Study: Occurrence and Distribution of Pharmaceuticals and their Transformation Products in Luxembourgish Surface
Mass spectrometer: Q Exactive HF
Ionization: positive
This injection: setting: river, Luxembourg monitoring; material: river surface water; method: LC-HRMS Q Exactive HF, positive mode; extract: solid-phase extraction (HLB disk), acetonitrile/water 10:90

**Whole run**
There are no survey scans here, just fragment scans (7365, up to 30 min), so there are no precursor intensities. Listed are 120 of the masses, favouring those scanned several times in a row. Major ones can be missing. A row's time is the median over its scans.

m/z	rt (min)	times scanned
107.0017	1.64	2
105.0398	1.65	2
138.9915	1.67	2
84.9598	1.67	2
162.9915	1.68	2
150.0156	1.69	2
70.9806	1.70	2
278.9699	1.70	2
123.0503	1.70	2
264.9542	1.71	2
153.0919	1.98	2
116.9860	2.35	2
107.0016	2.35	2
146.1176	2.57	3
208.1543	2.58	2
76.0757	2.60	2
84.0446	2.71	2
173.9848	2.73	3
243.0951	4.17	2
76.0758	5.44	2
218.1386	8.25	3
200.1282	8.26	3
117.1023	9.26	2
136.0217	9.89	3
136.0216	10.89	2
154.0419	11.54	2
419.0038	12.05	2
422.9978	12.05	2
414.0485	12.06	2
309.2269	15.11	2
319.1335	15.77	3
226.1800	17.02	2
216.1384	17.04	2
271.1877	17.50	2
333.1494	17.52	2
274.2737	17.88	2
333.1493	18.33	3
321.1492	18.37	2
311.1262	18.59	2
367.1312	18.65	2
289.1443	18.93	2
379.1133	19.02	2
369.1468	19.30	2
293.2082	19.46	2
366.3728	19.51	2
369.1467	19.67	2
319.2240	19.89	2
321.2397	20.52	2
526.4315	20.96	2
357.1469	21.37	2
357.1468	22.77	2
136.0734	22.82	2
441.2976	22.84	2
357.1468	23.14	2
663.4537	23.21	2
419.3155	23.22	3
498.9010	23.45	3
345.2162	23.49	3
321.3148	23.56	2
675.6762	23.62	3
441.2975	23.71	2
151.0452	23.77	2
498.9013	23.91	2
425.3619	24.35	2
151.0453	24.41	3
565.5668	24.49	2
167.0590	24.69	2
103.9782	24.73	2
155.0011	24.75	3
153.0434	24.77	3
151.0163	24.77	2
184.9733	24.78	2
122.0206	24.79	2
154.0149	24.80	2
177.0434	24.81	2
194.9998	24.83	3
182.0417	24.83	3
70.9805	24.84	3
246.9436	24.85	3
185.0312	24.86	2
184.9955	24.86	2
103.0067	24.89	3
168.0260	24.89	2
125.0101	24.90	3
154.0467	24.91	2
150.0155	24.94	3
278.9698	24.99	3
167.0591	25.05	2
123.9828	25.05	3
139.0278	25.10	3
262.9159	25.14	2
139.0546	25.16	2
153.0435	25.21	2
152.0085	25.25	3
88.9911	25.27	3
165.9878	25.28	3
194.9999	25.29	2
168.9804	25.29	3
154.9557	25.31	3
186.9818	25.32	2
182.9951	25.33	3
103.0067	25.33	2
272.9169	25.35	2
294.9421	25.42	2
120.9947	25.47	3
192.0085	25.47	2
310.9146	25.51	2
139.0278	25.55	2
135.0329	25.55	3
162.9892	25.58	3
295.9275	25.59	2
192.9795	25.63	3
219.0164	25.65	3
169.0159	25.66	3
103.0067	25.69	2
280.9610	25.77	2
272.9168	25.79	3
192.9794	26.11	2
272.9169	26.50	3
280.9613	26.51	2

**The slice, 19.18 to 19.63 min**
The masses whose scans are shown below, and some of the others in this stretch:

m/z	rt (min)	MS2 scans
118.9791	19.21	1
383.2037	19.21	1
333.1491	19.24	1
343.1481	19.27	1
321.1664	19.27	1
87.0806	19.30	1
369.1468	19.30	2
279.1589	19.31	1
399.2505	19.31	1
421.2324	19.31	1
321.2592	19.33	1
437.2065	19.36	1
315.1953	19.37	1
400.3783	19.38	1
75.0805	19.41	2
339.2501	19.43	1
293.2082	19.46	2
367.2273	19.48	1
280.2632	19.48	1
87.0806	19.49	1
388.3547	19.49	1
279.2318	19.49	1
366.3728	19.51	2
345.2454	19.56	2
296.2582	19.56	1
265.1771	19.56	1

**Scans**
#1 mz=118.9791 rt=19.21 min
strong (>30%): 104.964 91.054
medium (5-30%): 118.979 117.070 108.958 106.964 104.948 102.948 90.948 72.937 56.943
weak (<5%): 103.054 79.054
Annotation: Mass differences fit C2H4 to 90.948, C2H6O to 72.937. No formula scored well. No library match.

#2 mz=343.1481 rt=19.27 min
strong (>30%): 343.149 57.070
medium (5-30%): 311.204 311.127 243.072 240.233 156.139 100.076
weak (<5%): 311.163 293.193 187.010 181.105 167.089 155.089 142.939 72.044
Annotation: Ion C14H28N2NaO2S2+, likely [M+Na]+ of C14H28N2O2S2; structure open. Estimated probability 0.79.
Possible structures for C14H28N2O2S2 [M+Na]+ (probability):
CCCCN(CCCC)C(=O)SSC(=O)N(CC)CC (in silico), p=20%
other, p=80%

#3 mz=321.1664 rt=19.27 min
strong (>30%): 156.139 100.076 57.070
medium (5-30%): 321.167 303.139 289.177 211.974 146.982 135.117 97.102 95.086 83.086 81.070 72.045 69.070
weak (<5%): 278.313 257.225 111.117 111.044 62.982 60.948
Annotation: Elutes with scan 2, and the two masses fit one molecule, C14H28N2O2S2, as [M+Na]+ there and [M+H]+ here. The ion is then C14H29N2O2S2+.

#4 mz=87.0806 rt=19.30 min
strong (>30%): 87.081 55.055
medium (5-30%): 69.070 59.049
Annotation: Ion C5H11O+, likely [M+H]+ of C5H10O; structure open. Estimated probability 1.00. Likely class: Organooxygen compounds.
Possible structures for C5H10O [M+H]+ (probability):
Pentanal, CCCCC=O, p=6%
2-Pentanone, CCCC(C)=O, p=5%
Isovaleraldehyde, CC(C)CC=O, p=5%
other, p=84%

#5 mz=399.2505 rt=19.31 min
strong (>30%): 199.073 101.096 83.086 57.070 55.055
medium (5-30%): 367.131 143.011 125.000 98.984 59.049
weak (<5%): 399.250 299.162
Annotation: [M+H]+, C18H39O7P, CCCCOCCOP(=O)(OCCOCCCC)OCCOCCCC, Tri(butoxyethyl)phosphate [level 2]. (Organic acids and derivatives / Organic phosphoric acids and derivatives)

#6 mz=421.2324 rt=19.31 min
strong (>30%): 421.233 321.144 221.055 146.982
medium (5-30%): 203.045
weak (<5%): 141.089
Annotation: Comes out with scan 5, and together they fit one molecule, C18H39O7P, as [M+H]+ there and [M+Na]+ here. So this ion is probably C18H39NaO7P+.
Possible structures for C18H39O7P [M+Na]+ (probability):
Tri(butoxyethyl)phosphate, CCCCOCCOP(=O)(OCCOCCCC)OCCOCCCC, p=17%
other, p=83%

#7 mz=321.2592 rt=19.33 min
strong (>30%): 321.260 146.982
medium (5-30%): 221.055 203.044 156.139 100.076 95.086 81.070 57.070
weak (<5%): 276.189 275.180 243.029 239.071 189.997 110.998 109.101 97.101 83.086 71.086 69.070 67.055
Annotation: By mass alone: 100.076 C5H10NO+, 95.086 C7H11+, 83.086 C6H11+, 81.070 C6H9+, 57.070 C4H9+. No formula scored well. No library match.

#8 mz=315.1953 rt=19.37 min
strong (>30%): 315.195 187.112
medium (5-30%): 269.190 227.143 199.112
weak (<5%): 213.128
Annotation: [M+H]+, C20H26O3, CC(C)c1ccc2c(c1)C(=O)CC1C(C)(C(=O)O)CCCC21C, 1,4a-dimethyl-9-oxo-7-propan-2-yl-3,4,10,10a-tetrahydro-2H-phenanthrene-1-carboxylic acid [level 2]. (Lipids and lipid-like molecules / Prenol lipids)

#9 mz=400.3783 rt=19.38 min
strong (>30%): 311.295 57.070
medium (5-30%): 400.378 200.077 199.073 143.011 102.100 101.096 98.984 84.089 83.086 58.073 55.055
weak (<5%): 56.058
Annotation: Composition C24H50NO3+; not identified further. Estimated probability 0.98.
Possible structures for C24H50NO3 [M]+ (probability):
2-hydroxyethyl-dimethyl-(2-octadecanoyloxyethyl)azanium, CCCCCCCCCCCCCCCCCC(=O)OCC[N+](C)(C)CCO, p=18%
other, p=82%

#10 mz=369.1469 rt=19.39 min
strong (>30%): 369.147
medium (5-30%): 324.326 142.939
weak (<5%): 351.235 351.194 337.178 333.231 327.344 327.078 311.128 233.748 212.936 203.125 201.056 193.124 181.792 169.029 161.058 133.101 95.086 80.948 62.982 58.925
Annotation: By mass alone: 133.101 C10H13+, 95.086 C7H11+. No formula scored well. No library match.

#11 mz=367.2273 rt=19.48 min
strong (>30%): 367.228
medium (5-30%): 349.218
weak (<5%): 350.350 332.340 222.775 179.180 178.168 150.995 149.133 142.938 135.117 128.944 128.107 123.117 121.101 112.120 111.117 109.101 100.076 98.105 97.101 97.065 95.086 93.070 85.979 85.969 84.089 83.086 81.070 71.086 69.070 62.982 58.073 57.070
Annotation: Mass differences fit H2O to 349.218. Best ion formula, uncertain: C24H31O3+. A better scan would help confirm this. Estimated probability 0.81.

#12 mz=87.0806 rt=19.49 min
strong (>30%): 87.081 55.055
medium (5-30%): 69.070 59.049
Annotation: Ion C5H11O+, likely [M+H]+ of C5H10O; structure open. Estimated probability 1.00. Likely class: Organooxygen compounds.
Possible structures for C5H10O [M+H]+ (probability):
Pentanal, CCCCC=O, p=6%
2-Pentanone, CCCC(C)=O, p=5%
Isovaleraldehyde, CC(C)CC=O, p=5%
other, p=84%

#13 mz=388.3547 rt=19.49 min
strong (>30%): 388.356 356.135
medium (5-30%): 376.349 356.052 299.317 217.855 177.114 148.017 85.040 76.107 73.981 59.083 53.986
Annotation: Composition C24H47NNaO+; not identified further. Another ion of the same compound would help confirm this.

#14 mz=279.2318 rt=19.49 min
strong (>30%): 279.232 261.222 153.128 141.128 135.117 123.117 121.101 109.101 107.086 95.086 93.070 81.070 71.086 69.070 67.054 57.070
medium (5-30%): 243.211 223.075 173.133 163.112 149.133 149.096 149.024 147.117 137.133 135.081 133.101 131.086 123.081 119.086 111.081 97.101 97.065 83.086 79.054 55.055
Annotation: Composition C18H31O2+; not identified further. Estimated probability 1.00. Likely class: Fatty Acyls.

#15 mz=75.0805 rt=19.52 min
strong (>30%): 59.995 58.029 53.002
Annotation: Best ion formula, uncertain: C4H11O+.

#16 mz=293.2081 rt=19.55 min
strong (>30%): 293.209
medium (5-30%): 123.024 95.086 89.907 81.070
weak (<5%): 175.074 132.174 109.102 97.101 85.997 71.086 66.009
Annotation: Best ion formula, uncertain: C16H30NaO3+. Another ion of the same compound would help confirm this. Estimated probability 0.57.

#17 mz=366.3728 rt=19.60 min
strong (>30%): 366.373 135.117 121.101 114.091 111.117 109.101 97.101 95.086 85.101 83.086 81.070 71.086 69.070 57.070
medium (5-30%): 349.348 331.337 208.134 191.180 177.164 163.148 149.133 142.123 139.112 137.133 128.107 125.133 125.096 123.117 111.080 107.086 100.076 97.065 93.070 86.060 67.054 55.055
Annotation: Mass differences fit NH3 to 349.348, H2O + NH3 to 331.337. Ion C24H48NO+, likely [M+H]+ of C24H47NO; structure open. Estimated probability 0.95. Likely class: Fatty Acyls.

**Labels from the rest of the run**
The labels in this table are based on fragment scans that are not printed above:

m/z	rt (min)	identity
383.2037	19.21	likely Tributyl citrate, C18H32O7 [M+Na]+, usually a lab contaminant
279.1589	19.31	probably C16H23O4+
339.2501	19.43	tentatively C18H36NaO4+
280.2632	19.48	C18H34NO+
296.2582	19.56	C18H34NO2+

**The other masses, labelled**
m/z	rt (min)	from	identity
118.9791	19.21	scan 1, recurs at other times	unlabelled (perhaps background, or a peak's tail)
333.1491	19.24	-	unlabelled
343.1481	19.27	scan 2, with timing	probably [M+Na]+ of the molecule that gives 321.1664 (C14H28N2O2S2)
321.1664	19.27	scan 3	probably C14H28N2O2S2 [M+H]+
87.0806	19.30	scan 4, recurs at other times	probably C5H10O [M+H]+ (perhaps background, or a peak's tail)
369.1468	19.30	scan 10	unlabelled
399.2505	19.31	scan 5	putatively Tri(butoxyethyl)phosphate, C18H39O7P [M+H]+, usually a lab contaminant
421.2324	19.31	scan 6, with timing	probably [M+Na]+ of the molecule that gives 399.2505 (putatively Tri(butoxyethyl)phosphate), usually a lab contaminant
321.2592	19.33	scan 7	unlabelled
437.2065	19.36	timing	probably [M+K]+ of the molecule that gives 399.2505 (putatively Tri(butoxyethyl)phosphate), usually a lab contaminant
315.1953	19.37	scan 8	putatively 1,4a-dimethyl-9-oxo-7-propan-2-yl-3,4,10,10a-tetrahydro-2H-phenanthrene-1-carboxylic acid, C20H26O3 [M+H]+
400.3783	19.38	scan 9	C24H50NO3+
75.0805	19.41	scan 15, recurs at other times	tentatively C4H11O+ (perhaps background, or a peak's tail)
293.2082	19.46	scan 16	tentatively C16H30NaO3+
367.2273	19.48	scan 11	tentatively C24H31O3+
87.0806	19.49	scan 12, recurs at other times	probably C5H10O [M+H]+ (perhaps background, or a peak's tail)
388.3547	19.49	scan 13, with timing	probably [M+Na]+ of the molecule that gives 366.3728 (C24H47NO)
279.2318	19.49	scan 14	C18H31O2+
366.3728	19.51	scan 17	probably C24H47NO [M+H]+
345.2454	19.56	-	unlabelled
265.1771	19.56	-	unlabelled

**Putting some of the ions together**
- At 19.27 min, 2 masses probably come from one molecule, C14H28N2O2S2: 321.1664 [M+H]+ and 343.1481 [M+Na]+.
- At 19.31 min, 3 masses probably come from one molecule, putatively Tri(butoxyethyl)phosphate (C18H39O7P), usually a lab contaminant: 399.2505 [M+H]+, 421.2324 [M+Na]+ and 437.2065 [M+K]+.
- At 19.51 min, 2 masses probably come from one molecule, C24H47NO: 366.3728 [M+H]+ and 388.3547 [M+Na]+.